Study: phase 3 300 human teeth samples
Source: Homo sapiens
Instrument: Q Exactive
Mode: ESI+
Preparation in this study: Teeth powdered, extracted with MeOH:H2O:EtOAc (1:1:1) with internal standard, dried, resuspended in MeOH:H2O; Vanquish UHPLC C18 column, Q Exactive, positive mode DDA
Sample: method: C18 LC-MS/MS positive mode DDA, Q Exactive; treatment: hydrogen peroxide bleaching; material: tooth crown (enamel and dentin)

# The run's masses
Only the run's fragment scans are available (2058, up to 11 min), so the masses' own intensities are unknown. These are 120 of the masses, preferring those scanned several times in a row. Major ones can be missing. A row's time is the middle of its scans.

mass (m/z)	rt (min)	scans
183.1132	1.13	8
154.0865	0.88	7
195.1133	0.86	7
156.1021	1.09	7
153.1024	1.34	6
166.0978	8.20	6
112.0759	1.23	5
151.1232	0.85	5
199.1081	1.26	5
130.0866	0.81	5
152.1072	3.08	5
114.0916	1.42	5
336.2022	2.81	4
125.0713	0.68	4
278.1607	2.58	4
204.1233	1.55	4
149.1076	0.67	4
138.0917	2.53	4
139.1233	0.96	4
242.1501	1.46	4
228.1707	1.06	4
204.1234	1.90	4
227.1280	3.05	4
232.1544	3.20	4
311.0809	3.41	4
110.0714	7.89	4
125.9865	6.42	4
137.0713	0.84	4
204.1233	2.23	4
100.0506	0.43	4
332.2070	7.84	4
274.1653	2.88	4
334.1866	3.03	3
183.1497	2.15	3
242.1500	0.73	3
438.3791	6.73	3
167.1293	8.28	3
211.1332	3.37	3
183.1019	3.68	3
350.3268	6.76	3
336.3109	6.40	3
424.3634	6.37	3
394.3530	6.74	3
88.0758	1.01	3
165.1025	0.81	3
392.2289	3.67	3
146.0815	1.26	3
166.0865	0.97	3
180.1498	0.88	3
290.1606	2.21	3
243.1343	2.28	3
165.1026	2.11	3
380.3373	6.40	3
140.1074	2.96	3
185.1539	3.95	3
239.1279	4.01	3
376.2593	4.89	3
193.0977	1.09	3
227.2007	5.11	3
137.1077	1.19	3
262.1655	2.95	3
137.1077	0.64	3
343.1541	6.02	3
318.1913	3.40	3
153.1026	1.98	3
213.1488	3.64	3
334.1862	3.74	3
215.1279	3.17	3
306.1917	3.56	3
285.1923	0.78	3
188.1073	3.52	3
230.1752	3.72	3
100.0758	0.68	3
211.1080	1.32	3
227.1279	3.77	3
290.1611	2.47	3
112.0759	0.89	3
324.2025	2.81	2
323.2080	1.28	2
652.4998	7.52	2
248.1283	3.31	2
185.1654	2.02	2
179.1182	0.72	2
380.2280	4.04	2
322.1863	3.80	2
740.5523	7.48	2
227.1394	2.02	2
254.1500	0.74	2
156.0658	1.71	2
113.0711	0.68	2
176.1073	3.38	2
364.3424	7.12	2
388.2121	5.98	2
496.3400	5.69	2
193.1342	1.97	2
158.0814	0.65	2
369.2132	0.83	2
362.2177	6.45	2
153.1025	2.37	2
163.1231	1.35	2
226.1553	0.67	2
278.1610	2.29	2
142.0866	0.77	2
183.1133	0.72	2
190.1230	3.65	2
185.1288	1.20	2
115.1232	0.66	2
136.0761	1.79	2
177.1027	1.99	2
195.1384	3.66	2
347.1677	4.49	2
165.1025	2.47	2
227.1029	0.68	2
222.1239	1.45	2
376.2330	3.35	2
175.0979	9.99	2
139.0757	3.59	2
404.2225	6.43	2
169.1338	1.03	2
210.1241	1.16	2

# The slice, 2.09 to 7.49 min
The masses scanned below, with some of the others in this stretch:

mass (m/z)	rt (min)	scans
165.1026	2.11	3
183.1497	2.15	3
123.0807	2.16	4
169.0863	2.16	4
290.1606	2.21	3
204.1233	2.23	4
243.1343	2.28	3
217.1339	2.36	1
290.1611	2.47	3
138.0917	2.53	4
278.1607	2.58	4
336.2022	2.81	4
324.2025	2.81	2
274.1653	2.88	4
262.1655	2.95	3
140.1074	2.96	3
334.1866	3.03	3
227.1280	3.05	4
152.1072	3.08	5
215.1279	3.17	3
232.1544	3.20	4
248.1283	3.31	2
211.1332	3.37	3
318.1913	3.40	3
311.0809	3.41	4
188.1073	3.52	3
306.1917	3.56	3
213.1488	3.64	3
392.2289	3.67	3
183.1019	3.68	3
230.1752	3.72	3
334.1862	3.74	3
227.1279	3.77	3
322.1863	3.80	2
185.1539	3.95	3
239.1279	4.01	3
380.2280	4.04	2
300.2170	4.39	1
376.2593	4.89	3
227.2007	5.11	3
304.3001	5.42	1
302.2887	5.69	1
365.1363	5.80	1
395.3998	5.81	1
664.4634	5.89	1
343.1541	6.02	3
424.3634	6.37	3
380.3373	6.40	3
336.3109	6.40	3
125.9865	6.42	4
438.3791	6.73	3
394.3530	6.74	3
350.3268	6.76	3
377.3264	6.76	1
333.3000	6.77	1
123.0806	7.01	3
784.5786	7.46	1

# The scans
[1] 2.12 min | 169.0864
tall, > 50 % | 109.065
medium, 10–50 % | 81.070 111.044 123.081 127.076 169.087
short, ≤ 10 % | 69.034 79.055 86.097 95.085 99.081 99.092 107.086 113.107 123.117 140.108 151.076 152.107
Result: Ion formula C9H13O3+; adduct and structure open. Estimated probability 1.00.
Fragment ions:
69.034 = C4H5O+
79.055 = C6H7+
81.070 = C6H9+
99.081 = C6H11O+
107.086 = C8H11+
109.065 = C7H9O+
111.044 = C6H7O2+
123.081 = C8H11O+
127.076 = C7H11O2+
151.076 = C9H11O2+
169.087 = precursor

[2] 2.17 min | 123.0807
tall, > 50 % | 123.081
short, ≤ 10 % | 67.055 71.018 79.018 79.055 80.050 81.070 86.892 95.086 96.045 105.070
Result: Ion formula C8H11O+; adduct and structure open. Estimated probability 1.00. Likely class: Phenols. May be an in-source fragment.
Fragment ions:
67.055 = C5H7+
79.018 = C5H3O+
79.055 = C6H7+
81.070 = C6H9+
95.086 = C7H11+
105.070 = C8H9+
123.081 = precursor

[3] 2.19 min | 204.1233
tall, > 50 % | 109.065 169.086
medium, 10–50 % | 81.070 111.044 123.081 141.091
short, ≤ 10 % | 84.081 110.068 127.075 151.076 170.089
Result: Ion formula C9H18NO4+; adduct and structure open. Estimated probability 1.00.
Fragment ions:
81.070 = C6H9+
109.065 = C7H9O+
111.044 = C6H7O2+
123.081 = C8H11O+
127.075 = C7H11O2+
141.091 = C8H13O2+
169.086 = C9H13O3+

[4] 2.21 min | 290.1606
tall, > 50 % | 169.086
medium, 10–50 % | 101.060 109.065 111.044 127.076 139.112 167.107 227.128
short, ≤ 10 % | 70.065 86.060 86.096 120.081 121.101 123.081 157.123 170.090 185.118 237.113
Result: C13H24NO6+; most likely C13H20O6 as [M+NH4]+. No structure assigned. Estimated probability 0.91.
Ranked candidates for C13H20O6 [M+NH4]+:
6,8-dioxotridecanedioic acid, O=C(O)CCCCC(=O)CC(=O)CCCCC(=O)O 0.05
CCC1CC(=O)OC(C)CC(=O)OC(C)CC(=O)O1 0.03
CC(C)(CC(=O)CC(=O)CC(C)(C)C(=O)O)C(=O)O (in silico) 0.03
something else 0.89
Fragment ions:
101.060 = C5H9O2+
109.065 = C7H9O+
111.044 = C6H7O2+
121.101 = C9H13+
123.081 = C8H11O+
127.076 = C7H11O2+
139.112 = C9H15O+
157.123 = C9H17O2+
167.107 = C10H15O2+
169.086 = C9H13O3+
185.118 = C10H17O3+
227.128 = C12H19O4+
237.113 = C13H17O4+

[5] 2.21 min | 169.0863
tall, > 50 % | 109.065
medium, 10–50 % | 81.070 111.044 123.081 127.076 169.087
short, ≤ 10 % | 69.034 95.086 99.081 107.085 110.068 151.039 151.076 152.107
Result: Ion formula C9H13O3+; adduct and structure open. Estimated probability 1.00.
Fragment ions:
69.034 = C4H5O+
81.070 = C6H9+
95.086 = C7H11+
99.081 = C6H11O+
107.085 = C8H11+
109.065 = C7H9O+
111.044 = C6H7O2+
123.081 = C8H11O+
127.076 = C7H11O2+
151.076 = C9H11O2+
169.087 = precursor

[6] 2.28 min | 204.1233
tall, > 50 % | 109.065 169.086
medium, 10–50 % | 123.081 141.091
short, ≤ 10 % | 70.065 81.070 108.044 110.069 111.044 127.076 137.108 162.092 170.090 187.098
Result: C9H18NO4+; most likely C9H14O4 as [M+NH4]+. No structure assigned. Estimated probability 0.97. Likely class: Lactones.
Ranked candidates for C9H14O4 [M+NH4]+:
3-(2,2-dimethyl-5-oxooxolan-3-yl)propanoic acid, CC1(C)OC(=O)CC1CCC(=O)O 0.06
3-hydroxy-5,5-dimethyl-3-(2-oxopropyl)oxolan-2-one, CC(=O)CC1(O)CC(C)(C)OC1=O 0.04
something else 0.90
Fragment ions:
81.070 = C6H9+
109.065 = C7H9O+
111.044 = C6H7O2+
123.081 = C8H11O+
127.076 = C7H11O2+
141.091 = C8H13O2+
169.086 = C9H13O3+

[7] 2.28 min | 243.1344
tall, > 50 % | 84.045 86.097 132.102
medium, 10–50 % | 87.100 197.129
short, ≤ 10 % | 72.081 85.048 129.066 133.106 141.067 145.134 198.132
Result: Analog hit: Pyroglutamylvaline | CC(C)C(NC(=O)C1CCC(=O)N1)C(=O)O | [M+H]+ | delta +14.0157 | +CH2. That gives C11H18N2O4 ([M+H]+). Suggests one more CH2 (methylated form or homolog). Treat the relationship as a lead only.
Fragment ions:
72.081 = C4H10N+
84.045 = C4H6NO+
86.097 = C5H12N+
129.066 = C5H9N2O2+
132.102 = C6H14NO2+
197.129 = C10H17N2O2+

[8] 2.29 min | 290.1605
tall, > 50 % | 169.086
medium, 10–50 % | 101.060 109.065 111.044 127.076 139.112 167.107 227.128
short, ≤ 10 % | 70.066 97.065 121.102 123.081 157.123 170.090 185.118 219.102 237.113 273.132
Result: Ion formula C13H24NO6+; adduct and structure open. Estimated probability 0.99.
Fragment ions:
97.065 = C6H9O+
101.060 = C5H9O2+
109.065 = C7H9O+
111.044 = C6H7O2+
121.102 = C9H13+
123.081 = C8H11O+
127.076 = C7H11O2+
139.112 = C9H15O+
157.123 = C9H17O2+
167.107 = C10H15O2+
169.086 = C9H13O3+
185.118 = C10H17O3+
219.102 = C13H15O3+
227.128 = C12H19O4+
237.113 = C13H17O4+

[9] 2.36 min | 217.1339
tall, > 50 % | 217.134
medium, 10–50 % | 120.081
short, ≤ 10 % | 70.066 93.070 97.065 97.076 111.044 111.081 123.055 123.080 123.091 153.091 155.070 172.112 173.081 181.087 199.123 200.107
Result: C13H17N2O+; most likely C13H16N2O as [M+H]+. No structure assigned. Estimated probability 0.81.
Fragment ions:
70.066 = C4H8N+
93.070 = C7H9+
97.065 = C6H9O+
97.076 = C5H9N2+
111.081 = C7H11O+
120.081 = C8H10N+
123.055 = C6H7N2O+
123.080 = C8H11O+
123.091 = C7H11N2+
172.112 = C12H14N+
199.123 = C13H15N2+
200.107 = C13H14NO+
217.134 = precursor

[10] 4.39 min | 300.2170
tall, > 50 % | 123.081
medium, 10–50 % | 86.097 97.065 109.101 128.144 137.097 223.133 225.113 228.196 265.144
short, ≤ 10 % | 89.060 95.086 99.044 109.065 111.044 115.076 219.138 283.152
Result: Ion formula C16H30NO4+; adduct and structure open. Estimated probability 0.91.
Fragment ions:
86.097 = C5H12N+
95.086 = C7H11+
97.065 = C6H9O+
99.044 = C5H7O2+
109.065 = C7H9O+
109.101 = C8H13+
111.044 = C6H7O2+
115.076 = C6H11O2+
123.081 = C8H11O+
128.144 = C8H18N+
137.097 = C9H13O+
219.138 = C14H19O2+
223.133 = C13H19O3+
228.196 = C13H26NO2+

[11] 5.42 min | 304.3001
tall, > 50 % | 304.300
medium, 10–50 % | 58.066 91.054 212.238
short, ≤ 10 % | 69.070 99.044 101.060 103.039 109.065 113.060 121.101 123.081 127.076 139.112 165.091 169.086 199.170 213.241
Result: [M]+ of C21H38N: Benzododecinium, CCCCCCCCCCCC[N+](C)(C)Cc1ccccc1, or an isomer much like it. Estimated probability 0.92.
Fragment ions:
58.066 = C3H8N+
69.070 = C5H9+
91.054 = C7H7+
121.101 = C9H13+
212.238 = C14H30N+
304.300 = precursor

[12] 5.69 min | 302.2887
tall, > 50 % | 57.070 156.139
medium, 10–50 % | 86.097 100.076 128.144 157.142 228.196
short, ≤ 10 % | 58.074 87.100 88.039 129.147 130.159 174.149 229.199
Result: C17H37N2O2+; most likely C17H36N2O2 as [M+H]+. No structure assigned. What was isolated is the M+1 isotope of that ion. Estimated probability 0.82.

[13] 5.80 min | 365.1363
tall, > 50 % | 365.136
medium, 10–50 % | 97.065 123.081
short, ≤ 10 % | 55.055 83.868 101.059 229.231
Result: Ion formula C20H22NaO5+; adduct and structure open. A better scan would help confirm this. Estimated probability 0.90.
Fragment ions:
55.055 = C4H7+
97.065 = C6H9O+
101.059 = C5H9O2+
123.081 = C8H11O+
365.136 = precursor

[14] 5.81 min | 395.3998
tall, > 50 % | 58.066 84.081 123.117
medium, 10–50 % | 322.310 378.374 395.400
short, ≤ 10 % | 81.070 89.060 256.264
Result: Likely N-(2,2,6,6-tetramethylpiperidin-4-yl)hexadecanamide, CCCCCCCCCCCCCCCC(=O)NC1CC(C)(C)NC(C)(C)C1 or a close isomer (C25H50N2O, [M+H]+). Estimated probability 0.70.
Fragment ions:
58.066 = C3H8N+
84.081 = C5H10N+
123.117 = C9H15+
256.264 = C16H34NO+
322.310 = C21H40NO+
378.374 = C25H48NO+
395.400 = precursor

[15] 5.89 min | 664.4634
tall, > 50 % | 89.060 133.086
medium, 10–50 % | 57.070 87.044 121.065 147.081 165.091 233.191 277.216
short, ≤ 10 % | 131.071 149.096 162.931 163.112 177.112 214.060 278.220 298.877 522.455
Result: C34H66NO11+; most likely C34H62O11 as [M+NH4]+. No structure assigned. Estimated probability 0.97.
Ranked candidates for C34H62O11 [M+NH4]+:
Oxtoxynol-10, CC(C)(C)CC(C)(C)c1ccc(OCCOCCOCCOCCOCCOCCOCCOCCOCCOCCO)cc1 0.48
CCCCCCCCc1ccc(OCCOCCOCCOCCOCCOCCOCCOCCOCCOCCO)cc1 0.10
something else 0.42
Fragment ions:
57.070 = C4H9+
87.044 = C4H7O2+
89.060 = C4H9O2+
121.065 = C8H9O+
131.071 = C6H11O3+
133.086 = C6H13O3+
147.081 = C10H11O+
149.096 = C10H13O+
163.112 = C11H15O+
165.091 = C10H13O2+
177.112 = C8H17O4+
233.191 = C16H25O+
277.216 = C18H29O2+

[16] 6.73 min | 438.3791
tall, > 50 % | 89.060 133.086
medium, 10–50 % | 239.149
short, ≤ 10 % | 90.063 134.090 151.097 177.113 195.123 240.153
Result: C23H52NO6+; most likely C23H48O6 as [M+NH4]+. No structure assigned. Estimated probability 0.90.
Ranked candidates for C23H48O6 [M+NH4]+:
2-[2-[2-[2-(2-tridecoxyethoxy)ethoxy]ethoxy]ethoxy]ethanol, CCCCCCCCCCCCCOCCOCCOCCOCCOCCO 0.13
CCCCCCCCCCCC(C)OCCOCCOCCOCCOCCO (in silico) 0.08
CCCCCCCC(CCCCC)OCCOCCOCCOCCOCCO 0.03
something else 0.76
Fragment ions:
151.097 = C6H15O4+
195.123 = C8H19O5+
239.149 = C10H23O6+

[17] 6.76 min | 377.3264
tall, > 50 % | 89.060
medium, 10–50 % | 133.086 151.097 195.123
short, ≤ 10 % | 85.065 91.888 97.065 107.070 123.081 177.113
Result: [M+H]+ of C21H44O5; a weak lead is 2-[2-[2-(2-tridecoxyethoxy)ethoxy]ethoxy]ethanol, CCCCCCCCCCCCCOCCOCCOCCOCCO or something close to it. Estimated probability 0.51.
Ranked candidates for C21H44O5 [M+H]+:
2-[2-[2-(2-tridecoxyethoxy)ethoxy]ethoxy]ethanol, CCCCCCCCCCCCCOCCOCCOCCOCCO 0.42
something else 0.58
Fragment ions:
85.065 = C5H9O+
97.065 = C6H9O+
107.070 = C4H11O3+
151.097 = C6H15O4+
195.123 = C8H19O5+

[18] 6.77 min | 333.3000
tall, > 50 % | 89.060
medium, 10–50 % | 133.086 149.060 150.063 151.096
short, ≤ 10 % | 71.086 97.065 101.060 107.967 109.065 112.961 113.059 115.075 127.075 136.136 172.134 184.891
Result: [M+H]+ of C19H40O4; a weak lead is 2-[2-(2-tridecoxyethoxy)ethoxy]ethanol, CCCCCCCCCCCCCOCCOCCOCCO or something close to it. Estimated probability 0.67. Likely class: Organooxygen compounds.
Fragment ions:
71.086 = C5H11+
97.065 = C6H9O+
101.060 = C5H9O2+
109.065 = C7H9O+
113.059 = C6H9O2+
151.096 = C6H15O4+

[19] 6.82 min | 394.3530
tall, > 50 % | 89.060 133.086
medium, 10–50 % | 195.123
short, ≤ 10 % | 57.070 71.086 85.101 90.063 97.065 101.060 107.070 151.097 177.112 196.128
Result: Elutes with scan 17, and the two masses fit one molecule, C21H44O5, as [M+H]+ there and [M+NH4]+ here. The ion is then C21H48NO5+.
Ranked candidates for C21H44O5 [M+NH4]+:
2-[2-[2-(2-tridecoxyethoxy)ethoxy]ethoxy]ethanol, CCCCCCCCCCCCCOCCOCCOCCOCCO 0.13
2-[2-[2-(2-tridecan-7-yloxyethoxy)ethoxy]ethoxy]ethanol, CCCCCCC(CCCCCC)OCCOCCOCCOCCO 0.06
CCCCCCCCCCCC(C)OCCOCCOCCOCCO (in silico) 0.04
something else 0.77
Fragment ions:
57.070 = C4H9+
71.086 = C5H11+
107.070 = C4H11O3+
151.097 = C6H15O4+
195.123 = C8H19O5+

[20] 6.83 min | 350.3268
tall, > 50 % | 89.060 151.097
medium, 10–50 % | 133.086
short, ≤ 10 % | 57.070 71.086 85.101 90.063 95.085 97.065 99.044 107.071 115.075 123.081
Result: Appears at about the same time as scan 18, and the two masses fit one molecule, C19H40O4, as [M+H]+ there and [M+NH4]+ here. That would make the ion C19H44NO4+.
Ranked candidates for C19H40O4 [M+NH4]+:
2-[2-(2-tridecoxyethoxy)ethoxy]ethanol, CCCCCCCCCCCCCOCCOCCOCCO 0.50
2-[2-(2-tridecan-2-yloxyethoxy)ethoxy]ethanol, CCCCCCCCCCCC(C)OCCOCCOCCO 0.09
something else 0.41
Fragment ions:
57.070 = C4H9+
85.101 = C6H13+
97.065 = C6H9O+
99.044 = C5H7O2+
115.075 = C6H11O2+
123.081 = C8H11O+
151.097 = C6H15O4+

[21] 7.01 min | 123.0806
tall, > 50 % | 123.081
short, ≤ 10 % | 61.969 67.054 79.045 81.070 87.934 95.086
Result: C8H11O+; most likely C8H10O as [M+H]+. No structure assigned. Estimated probability 0.97.
Fragment ions:
67.054 = C5H7+
81.070 = C6H9+
95.086 = C7H11+
123.081 = precursor

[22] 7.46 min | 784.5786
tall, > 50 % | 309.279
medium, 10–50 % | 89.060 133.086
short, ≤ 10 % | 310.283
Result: C40H82NO13+; most likely C40H78O13 as [M+NH4]+. No structure assigned. Estimated probability 0.98.
Ranked candidates for C40H78O13 [M+NH4]+:
CCCCCCCCC=CCCCCCCCC(=O)OCCOCCOCCOCCOCCOCCOCCOCCOCCOCCOCCO (in silico) 0.20
something else 0.80
Fragment ions:
89.060 = C4H9O2+
133.086 = C6H13O3+
309.279 = C20H37O2+

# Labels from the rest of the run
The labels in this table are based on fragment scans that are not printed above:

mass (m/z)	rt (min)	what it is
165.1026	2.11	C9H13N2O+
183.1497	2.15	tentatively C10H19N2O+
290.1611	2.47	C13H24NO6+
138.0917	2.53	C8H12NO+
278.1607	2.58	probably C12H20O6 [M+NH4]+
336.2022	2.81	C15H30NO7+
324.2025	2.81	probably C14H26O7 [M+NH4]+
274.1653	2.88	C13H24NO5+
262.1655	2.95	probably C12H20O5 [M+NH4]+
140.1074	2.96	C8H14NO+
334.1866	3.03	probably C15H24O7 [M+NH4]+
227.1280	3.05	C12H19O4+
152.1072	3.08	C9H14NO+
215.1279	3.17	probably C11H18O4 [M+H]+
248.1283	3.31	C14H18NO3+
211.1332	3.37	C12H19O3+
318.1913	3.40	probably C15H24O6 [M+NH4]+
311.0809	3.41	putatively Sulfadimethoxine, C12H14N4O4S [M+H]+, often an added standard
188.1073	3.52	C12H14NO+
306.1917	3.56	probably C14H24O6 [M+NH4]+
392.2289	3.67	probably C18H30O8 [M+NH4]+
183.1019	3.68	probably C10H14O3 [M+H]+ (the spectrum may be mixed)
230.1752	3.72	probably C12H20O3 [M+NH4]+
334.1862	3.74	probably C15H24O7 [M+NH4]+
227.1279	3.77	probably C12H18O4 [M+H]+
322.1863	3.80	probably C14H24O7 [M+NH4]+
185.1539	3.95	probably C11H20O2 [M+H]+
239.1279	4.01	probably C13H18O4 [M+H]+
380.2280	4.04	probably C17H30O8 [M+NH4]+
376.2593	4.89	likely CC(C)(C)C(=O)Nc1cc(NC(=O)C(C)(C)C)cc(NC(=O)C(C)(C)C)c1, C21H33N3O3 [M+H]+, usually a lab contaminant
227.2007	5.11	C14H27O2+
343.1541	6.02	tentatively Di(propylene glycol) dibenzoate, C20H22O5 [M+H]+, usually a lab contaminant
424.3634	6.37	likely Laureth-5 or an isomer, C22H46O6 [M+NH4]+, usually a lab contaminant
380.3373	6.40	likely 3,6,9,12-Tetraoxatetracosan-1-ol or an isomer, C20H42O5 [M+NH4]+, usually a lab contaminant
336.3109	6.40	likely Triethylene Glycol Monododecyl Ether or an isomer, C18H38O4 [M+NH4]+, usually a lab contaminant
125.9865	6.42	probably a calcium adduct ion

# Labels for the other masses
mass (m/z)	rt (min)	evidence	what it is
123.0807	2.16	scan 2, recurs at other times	C8H11O+ (perhaps background, or a peak's tail)
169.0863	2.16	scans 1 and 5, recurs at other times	C9H13O3+ (perhaps background, or a peak's tail)
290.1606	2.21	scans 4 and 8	probably C13H20O6 [M+NH4]+
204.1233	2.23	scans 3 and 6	probably C9H14O4 [M+NH4]+
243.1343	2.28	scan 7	probably C11H18N2O4 [M+H]+
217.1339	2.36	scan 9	probably C13H16N2O [M+H]+
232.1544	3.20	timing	probably [M+NH4]+ of the molecule that gives 215.1279 (C11H18O4)
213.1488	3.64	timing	probably [M+H]+ of the molecule that gives 230.1752 (C12H20O3)
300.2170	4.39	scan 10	C16H30NO4+
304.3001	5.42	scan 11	Benzododecinium or an isomer, C21H38N [M]+, usually a lab contaminant
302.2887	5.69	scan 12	perhaps an isotope peak of C17H37N2O2+
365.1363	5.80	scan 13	probably C20H22NaO5+
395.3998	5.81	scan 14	likely N-(2,2,6,6-tetramethylpiperidin-4-yl)hexadecanamide or an isomer, C25H50N2O [M+H]+, usually a lab contaminant
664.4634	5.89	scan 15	probably C34H62O11 [M+NH4]+, in a PEG-type series, so probably a contaminant
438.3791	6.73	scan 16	probably C23H48O6 [M+NH4]+
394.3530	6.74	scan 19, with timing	probably [M+NH4]+ of the molecule that gives 377.3264 (C21H44O5), usually a lab contaminant
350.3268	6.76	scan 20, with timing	probably [M+NH4]+ of the molecule that gives 333.3000 (tentatively 2-[2-(2-tridecoxyethoxy)ethoxy]ethanol or an isomer), usually a lab contaminant
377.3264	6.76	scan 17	tentatively 2-[2-[2-(2-tridecoxyethoxy)ethoxy]ethoxy]ethanol or an isomer, C21H44O5 [M+H]+, usually a lab contaminant
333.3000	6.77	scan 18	tentatively 2-[2-(2-tridecoxyethoxy)ethoxy]ethanol or an isomer, C19H40O4 [M+H]+, usually a lab contaminant
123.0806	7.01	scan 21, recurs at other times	probably C8H10O [M+H]+ (perhaps background, or a peak's tail)
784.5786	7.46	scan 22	probably C40H78O13 [M+NH4]+

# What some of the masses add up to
- At 3.17 min, 2 masses probably come from one molecule, C11H18O4: 215.1279 [M+H]+ and 232.1544 [M+NH4]+.
- At 3.72 min, 2 masses probably come from one molecule, C12H20O3: 230.1752 [M+NH4]+ and 213.1488 [M+H]+.
- At 6.76 min, 2 masses probably come from one molecule, tentatively 2-[2-[2-(2-tridecoxyethoxy)ethoxy]ethoxy]ethanol or an isomer (C21H44O5), usually a lab contaminant: 377.3264 [M+H]+ and 394.3530 [M+NH4]+.
- At 6.77 min, 2 masses probably come from one molecule, tentatively 2-[2-(2-tridecoxyethoxy)ethoxy]ethanol or an isomer (C19H40O4), usually a lab contaminant: 333.3000 [M+H]+ and 350.3268 [M+NH4]+.